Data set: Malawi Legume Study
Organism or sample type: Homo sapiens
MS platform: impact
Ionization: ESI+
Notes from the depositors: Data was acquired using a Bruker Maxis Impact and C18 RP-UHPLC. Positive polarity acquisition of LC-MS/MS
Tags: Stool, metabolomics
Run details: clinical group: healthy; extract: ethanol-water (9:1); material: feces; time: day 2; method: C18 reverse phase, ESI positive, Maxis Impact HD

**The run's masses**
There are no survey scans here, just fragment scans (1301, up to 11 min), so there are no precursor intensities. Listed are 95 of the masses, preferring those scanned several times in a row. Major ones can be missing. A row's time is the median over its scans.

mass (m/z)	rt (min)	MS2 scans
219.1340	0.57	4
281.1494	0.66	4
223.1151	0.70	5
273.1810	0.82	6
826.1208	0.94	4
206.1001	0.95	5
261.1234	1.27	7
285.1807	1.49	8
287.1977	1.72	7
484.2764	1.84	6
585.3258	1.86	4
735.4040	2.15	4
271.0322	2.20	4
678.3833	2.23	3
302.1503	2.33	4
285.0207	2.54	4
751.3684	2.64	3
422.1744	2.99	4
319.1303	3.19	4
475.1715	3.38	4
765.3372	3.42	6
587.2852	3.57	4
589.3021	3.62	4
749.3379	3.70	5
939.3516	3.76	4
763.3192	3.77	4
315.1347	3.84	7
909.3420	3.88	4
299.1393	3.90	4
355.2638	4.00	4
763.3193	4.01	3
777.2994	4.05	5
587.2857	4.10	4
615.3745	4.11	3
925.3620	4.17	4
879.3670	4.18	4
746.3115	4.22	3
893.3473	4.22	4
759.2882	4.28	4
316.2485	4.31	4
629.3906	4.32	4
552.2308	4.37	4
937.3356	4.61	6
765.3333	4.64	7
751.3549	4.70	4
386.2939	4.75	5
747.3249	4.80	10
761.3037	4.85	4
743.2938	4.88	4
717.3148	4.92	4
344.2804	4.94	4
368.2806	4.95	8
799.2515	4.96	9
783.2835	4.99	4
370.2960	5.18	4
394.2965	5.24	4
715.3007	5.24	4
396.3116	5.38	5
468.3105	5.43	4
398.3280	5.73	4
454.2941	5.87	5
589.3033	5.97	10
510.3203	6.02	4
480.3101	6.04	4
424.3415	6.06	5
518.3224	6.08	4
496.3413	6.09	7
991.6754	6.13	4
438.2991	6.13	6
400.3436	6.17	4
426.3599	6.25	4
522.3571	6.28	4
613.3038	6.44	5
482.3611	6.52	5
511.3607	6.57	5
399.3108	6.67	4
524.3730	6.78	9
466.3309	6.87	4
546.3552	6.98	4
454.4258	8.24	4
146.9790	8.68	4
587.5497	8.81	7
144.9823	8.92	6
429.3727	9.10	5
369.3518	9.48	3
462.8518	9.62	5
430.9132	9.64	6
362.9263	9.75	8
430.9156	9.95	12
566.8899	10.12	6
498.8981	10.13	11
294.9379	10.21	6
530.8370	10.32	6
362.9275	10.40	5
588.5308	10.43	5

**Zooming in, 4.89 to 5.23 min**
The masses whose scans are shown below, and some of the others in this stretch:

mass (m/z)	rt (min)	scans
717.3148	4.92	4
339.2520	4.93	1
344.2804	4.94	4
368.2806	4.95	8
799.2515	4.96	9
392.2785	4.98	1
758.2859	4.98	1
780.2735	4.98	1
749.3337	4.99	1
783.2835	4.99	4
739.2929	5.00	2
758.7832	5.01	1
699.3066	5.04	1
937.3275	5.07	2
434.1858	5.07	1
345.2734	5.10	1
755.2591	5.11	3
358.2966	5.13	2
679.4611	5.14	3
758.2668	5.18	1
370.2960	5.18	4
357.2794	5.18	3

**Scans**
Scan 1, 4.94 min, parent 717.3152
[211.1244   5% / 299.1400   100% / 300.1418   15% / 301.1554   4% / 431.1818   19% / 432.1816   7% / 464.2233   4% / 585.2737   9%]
Ion formula probably C38H45N4O10+. A better scan would help confirm this. Confidence 0.73.
Annotated peaks:
585.2737 = C33H37N4O6+
432.1816 = C26H26NO5+
301.1554 = C17H21N2O3+
299.1400 = C17H19N2O3+
211.1244 = C14H15N2+
Candidates for C38H44N4O10 [M+H]+, with the chance of each:
0.25 C=CC1=C(C)C(=Cc2[nH]c(Cc3[nH]c(C=C4NC(=O)C(C)=C4C=C)c(C)c3CCC(=O)O)c(CCC(=O)OC3OCC(O)C(O)C3O)c2C)NC1=O
0.03 C=CC1=C(C)C(=Cc2[nH]c(Cc3[nH]c(C=C4NC(=O)C(C)=C4C=C)c(C)c3CCC(=O)O)c(CCC(=O)OC3C(O)OCC(O)C3O)c2C)NC1=O (in silico)
0.72 other

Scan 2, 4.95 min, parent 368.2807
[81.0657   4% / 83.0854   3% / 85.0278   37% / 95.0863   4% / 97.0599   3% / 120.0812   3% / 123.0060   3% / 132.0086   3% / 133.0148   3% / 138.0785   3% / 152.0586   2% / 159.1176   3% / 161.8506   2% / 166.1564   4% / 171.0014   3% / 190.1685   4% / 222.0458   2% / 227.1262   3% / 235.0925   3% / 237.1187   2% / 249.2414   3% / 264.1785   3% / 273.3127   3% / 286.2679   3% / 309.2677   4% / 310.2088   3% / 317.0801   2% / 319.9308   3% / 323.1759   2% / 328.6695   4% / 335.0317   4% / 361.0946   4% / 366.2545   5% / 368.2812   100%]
Ion formula probably C21H38NO4+. Confidence 0.85. Class: Fatty Acyls.
Annotated peaks:
368.2812 = C21H38NO4+ (precursor)
227.1262 = C12H19O4+
159.1176 = C12H15+
120.0812 = C8H10N+
95.0863 = C7H11+
85.0278 = C4H5O2+
83.0854 = C6H11+

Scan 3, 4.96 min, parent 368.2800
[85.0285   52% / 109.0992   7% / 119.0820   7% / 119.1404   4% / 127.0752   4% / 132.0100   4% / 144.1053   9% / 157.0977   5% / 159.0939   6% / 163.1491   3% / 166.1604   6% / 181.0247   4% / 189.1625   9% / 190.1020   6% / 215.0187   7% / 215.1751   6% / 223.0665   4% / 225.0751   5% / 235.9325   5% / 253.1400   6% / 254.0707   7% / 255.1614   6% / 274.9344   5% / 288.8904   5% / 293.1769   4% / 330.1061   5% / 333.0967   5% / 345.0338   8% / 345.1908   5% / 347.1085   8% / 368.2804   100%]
The ion is C21H38NO4+.

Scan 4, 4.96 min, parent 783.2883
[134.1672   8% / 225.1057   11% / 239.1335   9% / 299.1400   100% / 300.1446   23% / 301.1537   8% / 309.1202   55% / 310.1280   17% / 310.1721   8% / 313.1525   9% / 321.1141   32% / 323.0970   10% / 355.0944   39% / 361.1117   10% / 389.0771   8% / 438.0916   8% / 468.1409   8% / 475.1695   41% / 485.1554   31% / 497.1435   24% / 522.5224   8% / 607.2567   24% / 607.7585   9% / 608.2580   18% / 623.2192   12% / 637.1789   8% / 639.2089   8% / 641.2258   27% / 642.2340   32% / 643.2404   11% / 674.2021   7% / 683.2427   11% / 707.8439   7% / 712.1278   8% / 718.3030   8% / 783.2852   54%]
Ion formula probably C39H44N4NaO12+. Confidence 0.67.
Annotated peaks:
783.2852 = C39H44N4NaO12+ (precursor)
310.1721 = C13H25N3NaO4+
239.1335 = C7H19N4O5+
Candidates for C39H44N4O12 [M+Na]+, with the chance of each:
0.11 Bilirubin glucuronide, C=CC1=C(C)C(=Cc2[nH]c(Cc3[nH]c(C=C4NC(=O)C(C)=C4C=C)c(C)c3CCC(=O)O)c(CCC(=O)OC3OC(C(=O)O)C(O)C(O)C3O)c2C)NC1=O
0.10 mono(glucosyluronic acid)bilirubin, C=CC1=C(C)C(=Cc2[nH]c(Cc3[nH]c(C=C4NC(=O)C(C)=C4C=C)c(C)c3CCC(=O)OC3OC(C(=O)O)C(O)C(O)C3O)c(CCC(=O)O)c2C)NC1=O
0.05 C=CC1=C(C)C(=Cc2[nH]c(Cc3[nH]c(C=C4NC(=O)C(C)=C4C=C)c(C)c3CCC(=O)O)c(CCC(=O)OC3C(O)OC(C(=O)O)C(O)C3O)c2C)NC1=O
0.74 other

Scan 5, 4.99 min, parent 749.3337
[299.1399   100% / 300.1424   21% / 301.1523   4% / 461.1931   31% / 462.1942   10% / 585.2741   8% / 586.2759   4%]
[M+H]+ of C38H48N6O8S; a weak lead is COc1ccc2c(OC3CC4C(=O)N(C)CCCCC=CC5CC5(C(=O)NS(=O)(=O)C5(C)CC5)NC(=O)N4C3)cc(-c3cc(C(C)C)on3)nc2c1C or something close to it. Confidence 0.50.
Candidates for C38H48N6O8S [M+H]+, with the chance of each:
0.13 COc1ccc2c(OC3CC4C(=O)N(C)CCCCC=CC5CC5(C(=O)NS(=O)(=O)C5(C)CC5)NC(=O)N4C3)cc(-c3cc(C(C)C)on3)nc2c1C
0.10 COc1cc(C)c2nc(-c3cc(C(C)C)on3)cc(OC3CC4C(=O)N(C)CCCCC=CC5CC5(C(=O)NS(=O)(=O)C5(C)CC5)NC(=O)N4C3)c2c1
0.77 other

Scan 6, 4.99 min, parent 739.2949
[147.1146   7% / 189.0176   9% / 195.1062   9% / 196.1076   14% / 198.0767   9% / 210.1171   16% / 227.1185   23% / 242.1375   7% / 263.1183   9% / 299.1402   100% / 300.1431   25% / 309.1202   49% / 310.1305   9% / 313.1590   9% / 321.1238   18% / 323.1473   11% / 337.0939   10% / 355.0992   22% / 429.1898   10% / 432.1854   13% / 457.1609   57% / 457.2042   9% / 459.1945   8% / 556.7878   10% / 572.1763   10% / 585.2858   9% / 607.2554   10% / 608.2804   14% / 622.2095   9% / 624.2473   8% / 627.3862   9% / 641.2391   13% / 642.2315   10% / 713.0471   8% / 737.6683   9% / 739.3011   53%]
Ion formula probably C38H44N4NaO10+. Confidence 0.58. Class: Tetrapyrroles and derivatives.
Annotated peaks:
739.3011 = C38H44N4NaO10+ (precursor)
263.1183 = C17H15N2O+
227.1185 = C14H15N2O+
198.0767 = C9H12NO4+
196.1076 = C9H14N3O2+
Candidates for C38H44N4O10 [M+Na]+, with the chance of each:
0.31 C=CC1=C(C)C(=Cc2[nH]c(Cc3[nH]c(C=C4NC(=O)C(C)=C4C=C)c(C)c3CCC(=O)O)c(CCC(=O)OC3OCC(O)C(O)C3O)c2C)NC1=O
0.69 other

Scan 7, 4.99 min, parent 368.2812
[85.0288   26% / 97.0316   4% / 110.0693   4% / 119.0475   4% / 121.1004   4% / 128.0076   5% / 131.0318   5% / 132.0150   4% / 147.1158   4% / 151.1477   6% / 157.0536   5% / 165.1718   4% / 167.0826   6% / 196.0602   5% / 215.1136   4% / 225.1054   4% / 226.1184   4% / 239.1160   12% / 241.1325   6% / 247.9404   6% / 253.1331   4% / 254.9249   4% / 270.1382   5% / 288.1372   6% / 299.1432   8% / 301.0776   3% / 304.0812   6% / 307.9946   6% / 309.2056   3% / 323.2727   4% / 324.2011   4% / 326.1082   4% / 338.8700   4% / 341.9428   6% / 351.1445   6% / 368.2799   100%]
Ion formula probably C21H38NO4+. A better scan would help confirm this.

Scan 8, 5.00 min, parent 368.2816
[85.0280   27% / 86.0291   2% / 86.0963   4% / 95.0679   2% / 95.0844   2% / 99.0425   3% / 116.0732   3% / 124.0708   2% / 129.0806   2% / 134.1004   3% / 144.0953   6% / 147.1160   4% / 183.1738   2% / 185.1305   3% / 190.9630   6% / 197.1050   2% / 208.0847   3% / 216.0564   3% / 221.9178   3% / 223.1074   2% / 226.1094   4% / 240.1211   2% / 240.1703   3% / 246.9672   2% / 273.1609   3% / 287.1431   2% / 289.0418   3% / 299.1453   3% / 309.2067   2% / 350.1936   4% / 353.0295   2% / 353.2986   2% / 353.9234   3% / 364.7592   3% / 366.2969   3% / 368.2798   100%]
The ion is C21H38NO4+. A better scan would help confirm this.

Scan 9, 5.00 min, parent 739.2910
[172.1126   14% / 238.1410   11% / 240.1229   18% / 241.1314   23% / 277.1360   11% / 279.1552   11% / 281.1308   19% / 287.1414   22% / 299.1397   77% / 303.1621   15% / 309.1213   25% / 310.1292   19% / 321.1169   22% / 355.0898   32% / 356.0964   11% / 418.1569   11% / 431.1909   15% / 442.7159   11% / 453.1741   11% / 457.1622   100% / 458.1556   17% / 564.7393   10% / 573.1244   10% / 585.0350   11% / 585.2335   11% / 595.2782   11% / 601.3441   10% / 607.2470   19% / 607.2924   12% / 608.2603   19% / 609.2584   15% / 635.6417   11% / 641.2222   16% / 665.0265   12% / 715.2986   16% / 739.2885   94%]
Precursor loses C5H8O4 to 607.2470. By mass alone: 172.1126 C12H14N+.

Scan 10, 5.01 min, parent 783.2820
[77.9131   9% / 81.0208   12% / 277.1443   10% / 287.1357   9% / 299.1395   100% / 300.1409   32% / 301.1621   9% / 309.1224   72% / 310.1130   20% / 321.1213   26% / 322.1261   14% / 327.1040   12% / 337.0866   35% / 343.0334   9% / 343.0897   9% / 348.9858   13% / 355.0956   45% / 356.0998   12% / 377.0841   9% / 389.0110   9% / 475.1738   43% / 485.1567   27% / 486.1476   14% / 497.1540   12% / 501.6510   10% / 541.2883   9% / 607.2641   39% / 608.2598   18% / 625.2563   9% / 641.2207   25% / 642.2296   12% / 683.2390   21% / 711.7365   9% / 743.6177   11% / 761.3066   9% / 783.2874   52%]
Ion formula probably C39H44N4NaO12+. Confidence 0.58.
Annotated peaks:
783.2874 = C39H44N4NaO12+ (precursor)
683.2390 = C36H35N4O10+
348.9858 = C6H6N4NaO12+
Candidates for C39H44N4O12 [M+Na]+, with the chance of each:
0.13 Bilirubin glucuronide, C=CC1=C(C)C(=Cc2[nH]c(Cc3[nH]c(C=C4NC(=O)C(C)=C4C=C)c(C)c3CCC(=O)O)c(CCC(=O)OC3OC(C(=O)O)C(O)C(O)C3O)c2C)NC1=O
0.05 mono(glucosyluronic acid)bilirubin, C=CC1=C(C)C(=Cc2[nH]c(Cc3[nH]c(C=C4NC(=O)C(C)=C4C=C)c(C)c3CCC(=O)OC3OC(C(=O)O)C(O)C(O)C3O)c(CCC(=O)O)c2C)NC1=O
0.03 C=CC1=C(C)C(=Cc2[nH]c(Cc3[nH]c(C=C4NC(=O)C(C)=C4C=C)c(C)c3CCC(=O)O)c(CCC(=O)OC3C(O)OC(C(=O)O)C(O)C3O)c2C)NC1=O
0.79 other

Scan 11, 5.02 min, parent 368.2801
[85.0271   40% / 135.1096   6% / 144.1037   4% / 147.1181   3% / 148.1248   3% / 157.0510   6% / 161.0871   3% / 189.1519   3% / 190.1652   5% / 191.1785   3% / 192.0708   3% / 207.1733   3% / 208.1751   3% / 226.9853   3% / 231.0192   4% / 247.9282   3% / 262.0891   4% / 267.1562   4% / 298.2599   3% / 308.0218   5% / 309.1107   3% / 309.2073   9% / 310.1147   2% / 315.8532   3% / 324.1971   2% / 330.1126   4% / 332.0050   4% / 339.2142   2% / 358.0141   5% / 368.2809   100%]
Ion formula probably C21H38NO4+.

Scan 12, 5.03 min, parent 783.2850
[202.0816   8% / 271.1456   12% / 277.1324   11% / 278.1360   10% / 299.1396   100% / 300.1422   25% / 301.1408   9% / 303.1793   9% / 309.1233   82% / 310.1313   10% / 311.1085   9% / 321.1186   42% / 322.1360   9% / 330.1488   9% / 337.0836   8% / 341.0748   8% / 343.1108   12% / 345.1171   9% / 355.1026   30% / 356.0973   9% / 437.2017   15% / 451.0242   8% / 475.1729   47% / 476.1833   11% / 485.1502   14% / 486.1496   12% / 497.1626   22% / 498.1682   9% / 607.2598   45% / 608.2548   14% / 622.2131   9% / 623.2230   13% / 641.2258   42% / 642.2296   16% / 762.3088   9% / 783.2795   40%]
Ion C39H44N4NaO12+, likely [M+Na]+ of C39H44N4O12; structure open. Confidence 0.75. Class: Tetrapyrroles and derivatives.
Annotated peaks:
783.2795 = C39H44N4NaO12+ (precursor)
451.0242 = C20H12NaO11+
202.0816 = C7H12N3O4+
Candidates for C39H44N4O12 [M+Na]+, with the chance of each:
0.15 Bilirubin glucuronide, C=CC1=C(C)C(=Cc2[nH]c(Cc3[nH]c(C=C4NC(=O)C(C)=C4C=C)c(C)c3CCC(=O)O)c(CCC(=O)OC3OC(C(=O)O)C(O)C(O)C3O)c2C)NC1=O
0.14 mono(glucosyluronic acid)bilirubin, C=CC1=C(C)C(=Cc2[nH]c(Cc3[nH]c(C=C4NC(=O)C(C)=C4C=C)c(C)c3CCC(=O)OC3OC(C(=O)O)C(O)C(O)C3O)c(CCC(=O)O)c2C)NC1=O
0.07 C=CC1=C(C)C(=Cc2[nH]c(Cc3[nH]c(C=C4NC(=O)C(C)=C4C=C)c(C)c3CCC(=O)O)c(CCC(=O)OC3C(O)OC(C(=O)O)C(O)C3O)c2C)NC1=O
0.64 other

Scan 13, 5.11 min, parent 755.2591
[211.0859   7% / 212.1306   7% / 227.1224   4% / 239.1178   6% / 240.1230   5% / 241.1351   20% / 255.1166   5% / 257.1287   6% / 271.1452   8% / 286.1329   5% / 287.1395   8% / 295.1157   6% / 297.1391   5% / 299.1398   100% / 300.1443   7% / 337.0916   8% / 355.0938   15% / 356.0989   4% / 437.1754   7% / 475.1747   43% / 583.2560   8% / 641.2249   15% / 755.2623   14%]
Ranked ion formulas (unconfirmed): C42H40N2NaO10+, score 0.16.

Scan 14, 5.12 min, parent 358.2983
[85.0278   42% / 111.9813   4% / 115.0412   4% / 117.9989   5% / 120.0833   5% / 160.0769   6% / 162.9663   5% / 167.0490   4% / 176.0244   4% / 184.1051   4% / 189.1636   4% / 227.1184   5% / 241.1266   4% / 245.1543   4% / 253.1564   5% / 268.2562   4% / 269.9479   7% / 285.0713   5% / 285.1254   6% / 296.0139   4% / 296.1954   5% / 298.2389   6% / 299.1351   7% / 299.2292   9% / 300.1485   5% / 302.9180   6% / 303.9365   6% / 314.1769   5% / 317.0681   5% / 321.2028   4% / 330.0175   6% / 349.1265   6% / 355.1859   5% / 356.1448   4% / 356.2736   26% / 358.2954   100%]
Ion formula probably C20H40NO4+. A better scan would help confirm this.

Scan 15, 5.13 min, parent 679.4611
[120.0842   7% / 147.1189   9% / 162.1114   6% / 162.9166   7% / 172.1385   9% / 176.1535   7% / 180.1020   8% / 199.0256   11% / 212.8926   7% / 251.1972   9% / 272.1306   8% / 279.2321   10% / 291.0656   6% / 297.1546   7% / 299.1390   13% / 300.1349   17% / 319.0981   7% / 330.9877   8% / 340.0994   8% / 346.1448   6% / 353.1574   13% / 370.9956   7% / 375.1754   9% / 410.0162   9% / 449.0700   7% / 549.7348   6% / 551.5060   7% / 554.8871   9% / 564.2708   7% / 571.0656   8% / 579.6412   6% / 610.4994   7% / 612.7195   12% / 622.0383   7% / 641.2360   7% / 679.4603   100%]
Ion formula probably C33H68NaO12+. Another ion of the same compound would help confirm this.

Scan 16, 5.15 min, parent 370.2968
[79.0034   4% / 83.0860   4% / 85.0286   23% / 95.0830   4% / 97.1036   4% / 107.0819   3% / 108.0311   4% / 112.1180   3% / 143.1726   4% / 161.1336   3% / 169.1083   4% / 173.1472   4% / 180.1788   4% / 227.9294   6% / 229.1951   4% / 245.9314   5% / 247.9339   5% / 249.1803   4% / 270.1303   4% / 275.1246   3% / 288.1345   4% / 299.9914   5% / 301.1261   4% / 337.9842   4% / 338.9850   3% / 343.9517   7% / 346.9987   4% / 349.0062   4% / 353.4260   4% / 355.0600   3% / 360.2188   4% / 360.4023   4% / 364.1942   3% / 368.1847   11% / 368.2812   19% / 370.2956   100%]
Ion formula probably C21H40NO4+. A better scan would help confirm this.

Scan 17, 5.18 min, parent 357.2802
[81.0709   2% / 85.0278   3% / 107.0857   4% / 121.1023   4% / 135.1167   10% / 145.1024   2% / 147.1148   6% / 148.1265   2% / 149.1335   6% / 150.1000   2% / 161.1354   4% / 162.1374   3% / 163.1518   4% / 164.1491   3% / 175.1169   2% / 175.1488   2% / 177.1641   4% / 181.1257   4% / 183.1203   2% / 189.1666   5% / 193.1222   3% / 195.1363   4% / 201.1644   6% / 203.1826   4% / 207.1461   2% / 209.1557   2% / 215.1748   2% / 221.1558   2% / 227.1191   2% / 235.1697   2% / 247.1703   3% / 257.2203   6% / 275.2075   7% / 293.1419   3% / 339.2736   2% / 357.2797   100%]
The ion is C24H37O2+.

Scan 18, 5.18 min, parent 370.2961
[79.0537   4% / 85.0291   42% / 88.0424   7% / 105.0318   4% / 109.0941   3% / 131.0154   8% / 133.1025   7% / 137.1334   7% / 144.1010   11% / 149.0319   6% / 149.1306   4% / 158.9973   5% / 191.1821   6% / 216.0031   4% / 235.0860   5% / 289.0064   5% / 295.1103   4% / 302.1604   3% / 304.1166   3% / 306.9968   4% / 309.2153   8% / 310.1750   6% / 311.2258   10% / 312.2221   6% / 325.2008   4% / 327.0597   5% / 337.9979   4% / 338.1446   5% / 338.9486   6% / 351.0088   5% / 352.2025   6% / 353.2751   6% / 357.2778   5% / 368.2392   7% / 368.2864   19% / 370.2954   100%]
The ion is C21H40NO4+.

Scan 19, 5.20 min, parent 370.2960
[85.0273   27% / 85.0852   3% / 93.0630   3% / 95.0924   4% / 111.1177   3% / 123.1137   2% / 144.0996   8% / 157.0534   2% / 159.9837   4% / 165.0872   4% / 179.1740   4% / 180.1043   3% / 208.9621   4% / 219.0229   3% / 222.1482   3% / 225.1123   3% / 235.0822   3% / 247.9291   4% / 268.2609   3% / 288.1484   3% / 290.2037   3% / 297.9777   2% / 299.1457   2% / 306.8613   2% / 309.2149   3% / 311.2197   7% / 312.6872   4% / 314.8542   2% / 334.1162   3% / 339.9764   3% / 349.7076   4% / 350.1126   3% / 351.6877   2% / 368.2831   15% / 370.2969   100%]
Ion formula probably C21H40NO4+.

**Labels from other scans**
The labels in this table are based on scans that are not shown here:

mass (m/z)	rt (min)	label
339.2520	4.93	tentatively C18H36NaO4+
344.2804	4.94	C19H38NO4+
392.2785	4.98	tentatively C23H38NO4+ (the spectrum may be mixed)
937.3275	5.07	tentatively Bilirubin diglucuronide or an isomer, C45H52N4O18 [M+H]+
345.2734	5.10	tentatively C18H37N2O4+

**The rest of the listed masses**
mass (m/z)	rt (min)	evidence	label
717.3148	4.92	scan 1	tentatively C38H45N4O10+
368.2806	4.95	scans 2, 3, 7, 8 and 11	tentatively C21H38NO4+
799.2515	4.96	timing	probably [M+K]+ of the molecule that gives 783.2835 (C39H44N4O12)
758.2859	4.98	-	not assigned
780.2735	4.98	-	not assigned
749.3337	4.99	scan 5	tentatively COc1ccc2c(OC3CC4C(=O)N(C)CCCCC=CC5CC5(C(=O)NS(=O)(=O)C5(C)CC5)NC(=O)N4C3)cc(-c3cc(C(C)C)on3)nc2c1C or an isomer, C38H48N6O8S [M+H]+
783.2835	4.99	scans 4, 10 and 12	probably C39H44N4O12 [M+Na]+
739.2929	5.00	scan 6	tentatively C38H44N4NaO10+
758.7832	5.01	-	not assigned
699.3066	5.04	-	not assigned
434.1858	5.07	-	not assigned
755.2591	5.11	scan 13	not assigned
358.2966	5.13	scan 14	tentatively C20H40NO4+
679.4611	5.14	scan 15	tentatively C33H68NaO12+
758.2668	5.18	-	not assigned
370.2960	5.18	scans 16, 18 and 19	tentatively C21H40NO4+
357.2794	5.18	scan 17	probably C24H37O2+

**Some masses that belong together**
- At 4.99 min, 2 masses probably come from one molecule, C39H44N4O12: 783.2835 [M+Na]+ and 799.2515 [M+K]+.